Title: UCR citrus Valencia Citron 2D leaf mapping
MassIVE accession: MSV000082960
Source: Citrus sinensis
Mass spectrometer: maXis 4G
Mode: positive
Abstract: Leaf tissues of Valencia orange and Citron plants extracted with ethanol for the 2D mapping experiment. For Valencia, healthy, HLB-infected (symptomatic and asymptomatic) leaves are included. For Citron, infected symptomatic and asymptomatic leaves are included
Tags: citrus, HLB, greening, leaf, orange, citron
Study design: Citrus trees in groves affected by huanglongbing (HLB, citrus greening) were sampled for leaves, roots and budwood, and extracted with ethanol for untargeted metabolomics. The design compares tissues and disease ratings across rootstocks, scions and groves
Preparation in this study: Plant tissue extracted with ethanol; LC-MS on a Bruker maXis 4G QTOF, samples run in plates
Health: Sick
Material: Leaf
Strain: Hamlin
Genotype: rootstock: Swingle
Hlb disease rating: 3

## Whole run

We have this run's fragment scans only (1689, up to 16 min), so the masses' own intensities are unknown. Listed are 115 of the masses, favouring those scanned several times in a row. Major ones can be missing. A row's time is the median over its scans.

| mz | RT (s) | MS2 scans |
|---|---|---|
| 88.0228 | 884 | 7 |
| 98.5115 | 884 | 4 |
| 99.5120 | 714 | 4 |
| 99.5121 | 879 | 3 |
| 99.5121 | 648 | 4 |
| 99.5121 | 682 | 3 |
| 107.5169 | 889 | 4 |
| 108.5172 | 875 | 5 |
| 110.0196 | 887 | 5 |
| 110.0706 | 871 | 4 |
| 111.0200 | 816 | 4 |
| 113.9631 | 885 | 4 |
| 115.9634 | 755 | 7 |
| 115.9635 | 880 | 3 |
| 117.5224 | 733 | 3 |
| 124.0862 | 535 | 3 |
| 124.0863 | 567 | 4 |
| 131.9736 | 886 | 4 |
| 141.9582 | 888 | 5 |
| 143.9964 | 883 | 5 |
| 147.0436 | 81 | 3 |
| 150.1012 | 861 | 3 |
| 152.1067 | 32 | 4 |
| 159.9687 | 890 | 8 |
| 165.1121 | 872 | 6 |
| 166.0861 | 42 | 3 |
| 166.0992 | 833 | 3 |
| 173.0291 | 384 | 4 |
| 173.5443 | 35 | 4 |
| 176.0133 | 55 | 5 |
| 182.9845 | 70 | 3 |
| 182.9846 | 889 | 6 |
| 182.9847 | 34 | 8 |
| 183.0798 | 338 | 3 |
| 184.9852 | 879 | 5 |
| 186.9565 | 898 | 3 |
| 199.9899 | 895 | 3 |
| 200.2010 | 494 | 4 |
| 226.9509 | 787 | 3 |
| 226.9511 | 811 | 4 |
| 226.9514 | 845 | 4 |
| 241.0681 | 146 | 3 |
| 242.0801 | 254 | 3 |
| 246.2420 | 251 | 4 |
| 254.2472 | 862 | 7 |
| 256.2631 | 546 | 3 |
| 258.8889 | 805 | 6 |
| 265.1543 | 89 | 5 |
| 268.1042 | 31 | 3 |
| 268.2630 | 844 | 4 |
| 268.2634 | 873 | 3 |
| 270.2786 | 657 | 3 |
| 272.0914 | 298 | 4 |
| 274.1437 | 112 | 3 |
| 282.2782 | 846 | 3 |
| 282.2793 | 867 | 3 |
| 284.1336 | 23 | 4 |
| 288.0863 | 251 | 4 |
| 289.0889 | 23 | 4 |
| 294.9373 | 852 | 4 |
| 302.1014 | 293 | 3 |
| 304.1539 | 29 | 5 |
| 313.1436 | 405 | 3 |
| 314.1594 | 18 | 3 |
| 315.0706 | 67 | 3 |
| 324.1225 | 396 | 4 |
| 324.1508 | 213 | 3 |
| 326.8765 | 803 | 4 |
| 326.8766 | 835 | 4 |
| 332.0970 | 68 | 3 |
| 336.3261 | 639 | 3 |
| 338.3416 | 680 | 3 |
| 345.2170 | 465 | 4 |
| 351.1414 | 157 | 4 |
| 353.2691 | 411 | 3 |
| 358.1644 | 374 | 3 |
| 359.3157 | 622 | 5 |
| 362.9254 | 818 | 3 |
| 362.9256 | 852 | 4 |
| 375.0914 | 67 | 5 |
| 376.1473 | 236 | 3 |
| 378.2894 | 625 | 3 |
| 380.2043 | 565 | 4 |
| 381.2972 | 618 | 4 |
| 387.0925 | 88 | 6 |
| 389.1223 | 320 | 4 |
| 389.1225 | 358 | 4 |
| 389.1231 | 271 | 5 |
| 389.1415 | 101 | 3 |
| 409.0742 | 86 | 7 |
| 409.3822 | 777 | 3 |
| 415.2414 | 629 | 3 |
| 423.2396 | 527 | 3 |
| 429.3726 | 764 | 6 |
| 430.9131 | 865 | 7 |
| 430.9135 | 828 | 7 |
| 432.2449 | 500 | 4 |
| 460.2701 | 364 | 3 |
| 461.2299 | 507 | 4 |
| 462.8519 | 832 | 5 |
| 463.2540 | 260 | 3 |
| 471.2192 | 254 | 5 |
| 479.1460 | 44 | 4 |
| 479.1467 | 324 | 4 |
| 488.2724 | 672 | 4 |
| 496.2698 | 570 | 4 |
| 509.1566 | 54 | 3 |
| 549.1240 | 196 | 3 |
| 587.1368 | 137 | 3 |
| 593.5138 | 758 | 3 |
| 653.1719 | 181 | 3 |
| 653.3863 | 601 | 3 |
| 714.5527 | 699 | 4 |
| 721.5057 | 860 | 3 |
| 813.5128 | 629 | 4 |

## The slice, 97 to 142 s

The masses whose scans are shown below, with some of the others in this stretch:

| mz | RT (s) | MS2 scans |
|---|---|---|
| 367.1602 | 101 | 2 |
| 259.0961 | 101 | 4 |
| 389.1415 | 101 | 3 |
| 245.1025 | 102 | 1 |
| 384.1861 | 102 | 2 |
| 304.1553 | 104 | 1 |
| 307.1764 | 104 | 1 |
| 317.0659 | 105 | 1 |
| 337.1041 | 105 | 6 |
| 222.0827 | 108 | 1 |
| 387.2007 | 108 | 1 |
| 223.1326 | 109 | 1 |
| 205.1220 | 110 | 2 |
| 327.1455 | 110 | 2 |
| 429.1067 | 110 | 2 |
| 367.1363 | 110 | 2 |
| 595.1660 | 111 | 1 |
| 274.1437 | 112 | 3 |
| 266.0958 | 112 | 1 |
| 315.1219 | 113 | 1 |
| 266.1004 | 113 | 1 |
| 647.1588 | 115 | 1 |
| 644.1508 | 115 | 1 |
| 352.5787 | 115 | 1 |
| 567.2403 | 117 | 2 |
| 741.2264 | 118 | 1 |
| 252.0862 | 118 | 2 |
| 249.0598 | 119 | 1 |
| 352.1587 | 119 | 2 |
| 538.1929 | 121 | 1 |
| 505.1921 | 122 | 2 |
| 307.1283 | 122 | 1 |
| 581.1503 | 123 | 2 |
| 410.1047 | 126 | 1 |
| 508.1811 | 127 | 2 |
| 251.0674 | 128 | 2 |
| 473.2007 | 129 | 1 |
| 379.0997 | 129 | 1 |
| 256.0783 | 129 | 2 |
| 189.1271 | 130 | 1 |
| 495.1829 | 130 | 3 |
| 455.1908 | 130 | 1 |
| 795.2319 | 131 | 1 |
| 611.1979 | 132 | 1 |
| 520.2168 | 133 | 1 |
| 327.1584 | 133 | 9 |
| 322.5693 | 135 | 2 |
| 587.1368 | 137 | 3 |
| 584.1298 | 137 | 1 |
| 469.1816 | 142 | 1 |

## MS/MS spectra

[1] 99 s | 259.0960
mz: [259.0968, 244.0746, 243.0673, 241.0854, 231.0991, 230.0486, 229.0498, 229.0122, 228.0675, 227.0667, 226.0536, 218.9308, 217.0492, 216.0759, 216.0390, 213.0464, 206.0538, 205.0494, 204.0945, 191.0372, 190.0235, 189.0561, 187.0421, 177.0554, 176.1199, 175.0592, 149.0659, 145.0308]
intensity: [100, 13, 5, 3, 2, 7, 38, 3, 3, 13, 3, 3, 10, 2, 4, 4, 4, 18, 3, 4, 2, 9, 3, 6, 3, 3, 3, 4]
Likely formula C15H14O4 ([M+H]+, ion C15H15O4+).
Peaks:
  259.0968 precursor
  241.0854 C15H13O3+ (loss of H2O)
  229.0498 C13H9O4+ (loss of C2H6)
  217.0492 C12H9O4+ (loss of C3H6)
  205.0494 C11H9O4+ (loss of C4H6)
  189.0561 C11H9O3+ (loss of C4H6O)
  177.0554 C10H9O3+ (loss of C5H6O)

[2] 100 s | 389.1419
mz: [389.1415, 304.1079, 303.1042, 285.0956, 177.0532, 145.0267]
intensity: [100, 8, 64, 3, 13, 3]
Likely formula C15H26O10 ([M+Na]+, ion C15H26NaO10+).
Peaks:
  389.1415 precursor
  303.1042 C11H20NaO8+ (loss of C4H6O2)

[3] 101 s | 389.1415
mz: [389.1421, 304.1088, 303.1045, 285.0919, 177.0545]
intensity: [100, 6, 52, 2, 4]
Likely formula C15H26O10 ([M+Na]+, ion C15H26NaO10+).
Peaks:
  389.1421 precursor
  177.0545 C10H9O3+

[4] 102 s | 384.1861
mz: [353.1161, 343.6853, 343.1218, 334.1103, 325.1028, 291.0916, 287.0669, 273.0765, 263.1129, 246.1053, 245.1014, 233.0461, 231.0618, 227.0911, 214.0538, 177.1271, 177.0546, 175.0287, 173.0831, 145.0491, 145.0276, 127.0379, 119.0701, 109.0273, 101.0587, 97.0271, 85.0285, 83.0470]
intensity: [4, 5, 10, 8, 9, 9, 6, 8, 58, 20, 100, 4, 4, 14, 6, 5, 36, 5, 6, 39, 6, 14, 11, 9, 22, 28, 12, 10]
Elutes with scan 2, and together they fit one molecule, C15H26O10, as [M+Na]+ there and [M+NH4]+ here. The ion is then C15H30NO10+.
Peaks:
  263.1129 C11H19O7+
  214.0538 C5H12NO8+
  177.1271 C12H17O+
  177.0546 C10H9O3+
  145.0491 C6H9O4+
  145.0276 C9H5O2+
  127.0379 C6H7O3+
  119.0701 C5H11O3+
  109.0273 C6H5O2+
  101.0587 C5H9O2+
  97.0271 C5H5O2+
  85.0285 C4H5O2+

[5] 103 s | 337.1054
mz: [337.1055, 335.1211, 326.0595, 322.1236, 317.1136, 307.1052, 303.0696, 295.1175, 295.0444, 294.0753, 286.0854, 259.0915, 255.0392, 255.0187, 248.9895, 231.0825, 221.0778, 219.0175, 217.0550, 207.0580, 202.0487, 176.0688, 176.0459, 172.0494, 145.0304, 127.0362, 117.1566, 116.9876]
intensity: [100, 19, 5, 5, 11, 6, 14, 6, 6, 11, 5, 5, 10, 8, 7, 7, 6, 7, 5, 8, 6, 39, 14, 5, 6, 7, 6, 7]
Tentative composition C18H18NaO5+. A better scan would help confirm this.

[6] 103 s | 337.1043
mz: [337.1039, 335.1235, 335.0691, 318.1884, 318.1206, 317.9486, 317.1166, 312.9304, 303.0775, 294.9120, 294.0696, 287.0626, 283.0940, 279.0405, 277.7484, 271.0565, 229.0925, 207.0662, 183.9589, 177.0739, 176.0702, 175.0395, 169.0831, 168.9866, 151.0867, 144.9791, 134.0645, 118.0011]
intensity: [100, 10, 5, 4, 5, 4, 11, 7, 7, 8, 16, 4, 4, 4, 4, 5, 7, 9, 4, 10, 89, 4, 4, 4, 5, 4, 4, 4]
Tentative composition C18H18NaO5+. A better scan would help confirm this. Some main peaks are unassigned, so the spectrum may be mixed.

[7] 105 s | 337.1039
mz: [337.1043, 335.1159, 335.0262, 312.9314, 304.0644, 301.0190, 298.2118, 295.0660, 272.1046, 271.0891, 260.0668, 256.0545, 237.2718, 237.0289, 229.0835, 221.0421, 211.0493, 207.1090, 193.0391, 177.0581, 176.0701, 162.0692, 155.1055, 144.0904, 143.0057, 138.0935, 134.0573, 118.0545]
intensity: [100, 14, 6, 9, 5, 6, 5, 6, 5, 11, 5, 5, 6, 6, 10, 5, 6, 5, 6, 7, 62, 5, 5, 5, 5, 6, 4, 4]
Tentative composition C18H18NaO5+. A better scan would help confirm this.

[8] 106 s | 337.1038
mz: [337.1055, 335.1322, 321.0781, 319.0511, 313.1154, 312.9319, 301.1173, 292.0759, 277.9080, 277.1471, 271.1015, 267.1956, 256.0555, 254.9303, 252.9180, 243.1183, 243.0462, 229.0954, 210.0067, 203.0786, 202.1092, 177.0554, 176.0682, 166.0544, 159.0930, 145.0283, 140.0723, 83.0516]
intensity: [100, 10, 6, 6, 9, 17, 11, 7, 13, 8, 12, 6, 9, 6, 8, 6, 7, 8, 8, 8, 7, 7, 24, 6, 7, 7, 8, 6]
Tentative composition C18H18NaO5+. A better scan would help confirm this.

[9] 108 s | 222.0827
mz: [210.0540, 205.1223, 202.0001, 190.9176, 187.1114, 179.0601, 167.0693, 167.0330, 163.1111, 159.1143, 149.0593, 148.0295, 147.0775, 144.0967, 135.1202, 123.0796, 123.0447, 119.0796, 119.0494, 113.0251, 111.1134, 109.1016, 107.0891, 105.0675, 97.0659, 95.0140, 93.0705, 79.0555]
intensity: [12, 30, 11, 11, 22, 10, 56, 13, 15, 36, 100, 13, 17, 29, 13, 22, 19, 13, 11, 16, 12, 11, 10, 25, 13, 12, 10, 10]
No formula scored well. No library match.

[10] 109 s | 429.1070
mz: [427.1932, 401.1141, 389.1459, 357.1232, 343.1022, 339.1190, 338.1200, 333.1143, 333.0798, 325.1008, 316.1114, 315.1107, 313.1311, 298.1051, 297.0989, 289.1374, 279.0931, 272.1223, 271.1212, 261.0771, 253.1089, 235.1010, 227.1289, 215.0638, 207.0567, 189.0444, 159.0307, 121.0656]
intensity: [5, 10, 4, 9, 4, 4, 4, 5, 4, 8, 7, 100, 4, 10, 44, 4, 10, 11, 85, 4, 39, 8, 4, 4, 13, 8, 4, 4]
Tentative formulas, best first: C16H21N4O8S+, score 0.10. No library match.

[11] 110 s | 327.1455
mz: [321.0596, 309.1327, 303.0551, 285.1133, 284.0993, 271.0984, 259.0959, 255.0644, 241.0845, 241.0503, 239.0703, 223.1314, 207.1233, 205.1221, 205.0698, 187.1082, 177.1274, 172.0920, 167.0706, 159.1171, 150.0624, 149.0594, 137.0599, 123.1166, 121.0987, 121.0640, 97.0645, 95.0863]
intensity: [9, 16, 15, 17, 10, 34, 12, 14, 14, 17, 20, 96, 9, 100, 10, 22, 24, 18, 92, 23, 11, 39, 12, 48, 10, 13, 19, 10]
Tentative composition C16H23O7+.
Peaks:
  309.1327 C16H21O6+ (loss of H2O)
  259.0959 C15H15O4+
  241.0845 C15H13O3+
  239.0703 C15H11O3+
  223.1314 C13H19O3+
  207.1233 C9H19O5+
  205.1221 C13H17O2+
  205.0698 C8H13O6+
  177.1274 C12H17O+
  167.0706 C9H11O3+
  159.1171 C12H15+
  149.0594 C9H9O2+
  137.0599 C8H9O2+
  123.1166 C9H15+
  121.0640 C8H9O+
  97.0645 C6H9O+
  95.0863 C7H11+

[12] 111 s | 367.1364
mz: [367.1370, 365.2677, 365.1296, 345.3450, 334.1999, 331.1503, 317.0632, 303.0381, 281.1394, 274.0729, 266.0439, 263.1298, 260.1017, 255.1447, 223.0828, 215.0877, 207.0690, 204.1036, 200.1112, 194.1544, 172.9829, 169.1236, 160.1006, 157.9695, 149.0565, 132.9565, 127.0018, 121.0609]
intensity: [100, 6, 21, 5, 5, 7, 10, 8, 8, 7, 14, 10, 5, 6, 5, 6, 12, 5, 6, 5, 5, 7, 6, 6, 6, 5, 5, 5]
The ion is C16H24NaO8+. A better scan would help confirm this.

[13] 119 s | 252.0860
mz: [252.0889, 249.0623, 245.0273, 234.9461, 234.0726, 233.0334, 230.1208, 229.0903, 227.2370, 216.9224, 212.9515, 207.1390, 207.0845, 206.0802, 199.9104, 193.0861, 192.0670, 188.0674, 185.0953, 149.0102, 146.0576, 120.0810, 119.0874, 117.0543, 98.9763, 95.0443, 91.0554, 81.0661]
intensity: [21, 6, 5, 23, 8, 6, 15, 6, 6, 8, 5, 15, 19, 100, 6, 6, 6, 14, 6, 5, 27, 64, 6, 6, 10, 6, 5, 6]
Likely formula C12H13NO5 ([M+H]+, ion C12H14NO5+).
Peaks:
  252.0889 precursor
  206.0802 C11H12NO3+ (loss of CH2O2)
  193.0861 C11H13O3+ (loss of CHNO2)
  192.0670 C10H10NO3+ (loss of C2H4O2)
  120.0810 C8H10N+
  117.0543 C5H9O3+
  91.0554 C7H7+

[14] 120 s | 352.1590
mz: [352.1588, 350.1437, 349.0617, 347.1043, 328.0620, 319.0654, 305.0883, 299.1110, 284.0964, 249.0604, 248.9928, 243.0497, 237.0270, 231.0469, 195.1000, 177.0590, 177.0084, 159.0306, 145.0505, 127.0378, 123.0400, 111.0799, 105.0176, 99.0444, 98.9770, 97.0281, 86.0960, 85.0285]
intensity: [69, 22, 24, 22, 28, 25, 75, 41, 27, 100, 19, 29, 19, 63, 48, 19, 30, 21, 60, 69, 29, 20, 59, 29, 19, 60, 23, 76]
The ion is C14H26NO9+. A better scan would help confirm this.
Peaks:
  352.1588 precursor
  299.1110 C14H19O7+ (loss of 2 H2O + NH3)
  284.0964 C9H18NO9+ (loss of C5H8)
  249.0604 C9H13O8+
  195.1000 C11H15O3+
  145.0505 C6H9O4+
  127.0378 C6H7O3+
  111.0799 C7H11O+
  105.0176 C3H5O4+
  99.0444 C5H7O2+
  97.0281 C5H5O2+
  85.0285 C4H5O2+

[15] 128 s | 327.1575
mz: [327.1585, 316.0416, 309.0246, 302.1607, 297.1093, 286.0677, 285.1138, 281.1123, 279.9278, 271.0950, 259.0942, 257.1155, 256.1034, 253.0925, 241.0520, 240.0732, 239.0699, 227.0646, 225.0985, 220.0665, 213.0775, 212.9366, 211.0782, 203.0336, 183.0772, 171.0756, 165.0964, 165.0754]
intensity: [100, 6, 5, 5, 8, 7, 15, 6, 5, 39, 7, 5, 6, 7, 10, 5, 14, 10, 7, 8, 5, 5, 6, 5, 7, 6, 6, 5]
Tentative composition C20H23O4+. A better scan would help confirm this.

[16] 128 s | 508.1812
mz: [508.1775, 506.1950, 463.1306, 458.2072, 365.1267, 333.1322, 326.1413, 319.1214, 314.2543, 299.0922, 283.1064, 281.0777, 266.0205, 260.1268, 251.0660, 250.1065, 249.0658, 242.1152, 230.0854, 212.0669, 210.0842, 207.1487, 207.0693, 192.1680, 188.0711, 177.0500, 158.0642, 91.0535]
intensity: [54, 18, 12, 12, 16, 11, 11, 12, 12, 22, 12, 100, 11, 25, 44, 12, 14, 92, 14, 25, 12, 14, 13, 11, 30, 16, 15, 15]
Likely formula C24H29NO11 ([M+H]+, ion C24H30NO11+). A better scan would help confirm this.
Peaks:
  508.1775 precursor
  333.1322 C18H21O6+
  319.1214 C10H23O11+
  299.0922 C17H15O5+
  260.1268 C15H18NO3+
  250.1065 C13H16NO4+
  230.0854 C6H16NO8+
  188.0711 C11H10NO2+
  91.0535 C7H7+

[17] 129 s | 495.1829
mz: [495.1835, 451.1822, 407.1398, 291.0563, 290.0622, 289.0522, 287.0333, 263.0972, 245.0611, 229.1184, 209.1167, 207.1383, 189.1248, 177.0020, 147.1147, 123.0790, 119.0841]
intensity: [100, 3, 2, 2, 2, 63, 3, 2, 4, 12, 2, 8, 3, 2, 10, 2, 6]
Likely formula C22H32O11 ([M+Na]+, ion C22H32NaO11+). A better scan would help confirm this.
Peaks:
  495.1835 precursor
  289.0522 C9H14NaO9+
  229.1184 C13H18NaO2+
  207.1383 C13H19O2+
  189.1248 C11H18NaO+

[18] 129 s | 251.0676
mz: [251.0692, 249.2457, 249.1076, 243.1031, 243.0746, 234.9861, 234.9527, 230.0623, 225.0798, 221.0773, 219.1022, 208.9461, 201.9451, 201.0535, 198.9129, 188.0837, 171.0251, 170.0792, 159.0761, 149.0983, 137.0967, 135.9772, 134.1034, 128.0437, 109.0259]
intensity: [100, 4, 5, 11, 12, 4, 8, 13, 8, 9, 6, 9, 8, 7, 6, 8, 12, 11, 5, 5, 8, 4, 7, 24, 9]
The ion is C14H12NaO3+. Another ion of the same compound would help confirm this.

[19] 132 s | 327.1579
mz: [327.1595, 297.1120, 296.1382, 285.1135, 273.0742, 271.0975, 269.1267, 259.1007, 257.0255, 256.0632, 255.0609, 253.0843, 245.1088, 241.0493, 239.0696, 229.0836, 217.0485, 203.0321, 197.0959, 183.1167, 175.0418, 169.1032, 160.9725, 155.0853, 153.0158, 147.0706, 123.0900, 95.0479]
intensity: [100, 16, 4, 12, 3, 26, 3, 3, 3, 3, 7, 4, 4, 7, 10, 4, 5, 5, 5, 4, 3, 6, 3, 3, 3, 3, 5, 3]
Tentative composition C20H23O4+.
Peaks:
  327.1595 precursor
  297.1120 C18H17O4+ (loss of C2H6)
  285.1135 C17H17O4+ (loss of C3H6)
  271.0975 C16H15O4+ (loss of C4H8)
  253.0843 C16H13O3+ (loss of C4H10O)
  241.0493 C14H9O4+ (loss of C6H14)
  239.0696 C15H11O3+ (loss of C5H12O)
  229.0836 C14H13O3+ (loss of C6H10O)
  217.0485 C12H9O4+
  203.0321 C11H7O4+
  197.0959 C14H13O+
  183.1167 C14H15+
  155.0853 C12H11+
  95.0479 C6H7O+
Candidates for C20H22O4 [M+H]+, with the chance of each:
  Dentatin, C=CC(C)(C)c1c2c(c(OC)c3ccc(=O)oc13)C=CC(C)(C)O2 (24%)
  C=CC(C)(C)c1c(OC)c2c(c3ccc(=O)oc13)OC(C)(C)C=C2 (9%)
  other (67%)

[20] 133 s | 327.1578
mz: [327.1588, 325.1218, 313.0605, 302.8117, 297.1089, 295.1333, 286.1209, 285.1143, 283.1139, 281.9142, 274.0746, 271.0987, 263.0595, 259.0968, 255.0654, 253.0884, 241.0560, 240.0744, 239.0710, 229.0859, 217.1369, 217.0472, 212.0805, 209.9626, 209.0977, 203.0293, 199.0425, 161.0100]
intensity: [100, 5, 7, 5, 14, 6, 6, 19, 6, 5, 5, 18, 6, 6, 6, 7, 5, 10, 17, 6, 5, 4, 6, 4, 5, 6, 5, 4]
Tentative composition C20H23O4+.

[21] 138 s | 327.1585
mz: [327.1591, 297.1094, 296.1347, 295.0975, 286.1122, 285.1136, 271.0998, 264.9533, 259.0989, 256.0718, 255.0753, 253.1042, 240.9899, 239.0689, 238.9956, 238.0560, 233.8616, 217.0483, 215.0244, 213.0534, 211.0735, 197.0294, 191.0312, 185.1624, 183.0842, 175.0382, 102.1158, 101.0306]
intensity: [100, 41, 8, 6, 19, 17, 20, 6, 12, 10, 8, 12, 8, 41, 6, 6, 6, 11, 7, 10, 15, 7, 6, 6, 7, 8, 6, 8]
Tentative composition C20H23O4+.

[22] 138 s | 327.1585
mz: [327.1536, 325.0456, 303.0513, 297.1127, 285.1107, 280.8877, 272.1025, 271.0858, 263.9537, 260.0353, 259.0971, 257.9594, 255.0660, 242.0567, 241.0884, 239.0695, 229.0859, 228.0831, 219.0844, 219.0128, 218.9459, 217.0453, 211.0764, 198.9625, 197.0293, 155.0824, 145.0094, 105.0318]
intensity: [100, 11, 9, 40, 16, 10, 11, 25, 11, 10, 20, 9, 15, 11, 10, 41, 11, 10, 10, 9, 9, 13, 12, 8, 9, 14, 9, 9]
Neutral losses: C3H6 to 285.1107, C5H8 to 259.0971. No formula scored well. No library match.

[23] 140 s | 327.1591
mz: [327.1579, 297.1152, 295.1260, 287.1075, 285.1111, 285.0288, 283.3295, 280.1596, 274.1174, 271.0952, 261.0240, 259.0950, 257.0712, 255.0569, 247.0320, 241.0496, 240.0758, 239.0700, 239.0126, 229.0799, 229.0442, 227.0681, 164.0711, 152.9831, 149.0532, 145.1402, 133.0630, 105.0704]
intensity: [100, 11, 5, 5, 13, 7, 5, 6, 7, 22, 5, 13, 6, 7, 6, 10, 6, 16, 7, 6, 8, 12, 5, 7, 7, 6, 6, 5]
Likely formula C20H22O4 ([M+H]+, ion C20H23O4+).

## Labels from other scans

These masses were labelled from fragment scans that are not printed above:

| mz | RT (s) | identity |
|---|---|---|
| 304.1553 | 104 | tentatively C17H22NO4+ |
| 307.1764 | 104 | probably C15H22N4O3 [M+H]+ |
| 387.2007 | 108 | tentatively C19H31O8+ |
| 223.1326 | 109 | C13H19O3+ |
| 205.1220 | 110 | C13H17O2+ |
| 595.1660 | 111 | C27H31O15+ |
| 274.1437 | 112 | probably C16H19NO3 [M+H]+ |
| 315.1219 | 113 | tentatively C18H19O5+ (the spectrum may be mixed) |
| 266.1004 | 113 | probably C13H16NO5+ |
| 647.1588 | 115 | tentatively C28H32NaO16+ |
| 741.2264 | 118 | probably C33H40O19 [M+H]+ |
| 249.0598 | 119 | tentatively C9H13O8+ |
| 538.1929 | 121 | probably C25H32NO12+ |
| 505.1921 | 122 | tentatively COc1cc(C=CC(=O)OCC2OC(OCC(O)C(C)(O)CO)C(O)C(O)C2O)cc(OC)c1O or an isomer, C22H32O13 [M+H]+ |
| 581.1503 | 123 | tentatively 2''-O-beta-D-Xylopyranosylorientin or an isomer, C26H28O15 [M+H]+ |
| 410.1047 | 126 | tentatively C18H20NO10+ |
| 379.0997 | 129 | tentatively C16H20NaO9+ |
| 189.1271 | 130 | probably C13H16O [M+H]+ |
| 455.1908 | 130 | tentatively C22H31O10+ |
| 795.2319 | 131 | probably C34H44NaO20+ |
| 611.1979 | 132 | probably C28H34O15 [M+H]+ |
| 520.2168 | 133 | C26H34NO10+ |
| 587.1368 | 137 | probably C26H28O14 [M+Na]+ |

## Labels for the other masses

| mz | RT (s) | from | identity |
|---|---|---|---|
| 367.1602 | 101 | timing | probably [M+H]+ of the molecule that gives 384.1861 (C15H26O10) |
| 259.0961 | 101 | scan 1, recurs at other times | probably C15H14O4 [M+H]+ (perhaps background, or a peak's tail) |
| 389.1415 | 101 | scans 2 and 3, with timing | probably [M+Na]+ of the molecule that gives 384.1861 (C15H26O10) |
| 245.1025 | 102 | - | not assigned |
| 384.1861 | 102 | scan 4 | probably C15H26O10 [M+NH4]+ |
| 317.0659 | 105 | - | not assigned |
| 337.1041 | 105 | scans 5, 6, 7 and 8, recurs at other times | tentatively C18H18NaO5+ (perhaps background, or a peak's tail) |
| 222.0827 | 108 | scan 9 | not assigned |
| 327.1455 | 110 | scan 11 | tentatively C16H23O7+ |
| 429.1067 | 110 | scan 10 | not assigned |
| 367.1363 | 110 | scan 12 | probably C16H24NaO8+ |
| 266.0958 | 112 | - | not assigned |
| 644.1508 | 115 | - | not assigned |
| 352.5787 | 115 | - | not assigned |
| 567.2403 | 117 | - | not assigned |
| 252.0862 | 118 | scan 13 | probably C12H13NO5 [M+H]+ |
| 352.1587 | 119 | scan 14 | probably C14H26NO9+ |
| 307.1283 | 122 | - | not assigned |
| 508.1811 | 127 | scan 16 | probably C24H29NO11 [M+H]+ |
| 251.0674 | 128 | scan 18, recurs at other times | probably C14H12NaO3+ (perhaps background, or a peak's tail) |
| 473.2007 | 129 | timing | probably [M+H]+ of the molecule that gives 495.1829 (C22H32O11) |
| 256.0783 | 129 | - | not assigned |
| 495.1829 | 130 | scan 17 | probably C22H32O11 [M+Na]+ |
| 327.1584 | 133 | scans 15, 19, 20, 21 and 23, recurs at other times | probably C20H22O4 [M+H]+ (perhaps background, or a peak's tail) |
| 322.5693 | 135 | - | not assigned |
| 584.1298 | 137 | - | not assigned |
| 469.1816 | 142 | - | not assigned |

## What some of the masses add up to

- At 102 s, 3 masses probably come from one molecule, C15H26O10: 384.1861 [M+NH4]+, 367.1602 [M+H]+ and 389.1415 [M+Na]+.
- At 130 s, 2 masses probably come from one molecule, C22H32O11: 495.1829 [M+Na]+ and 473.2007 [M+H]+.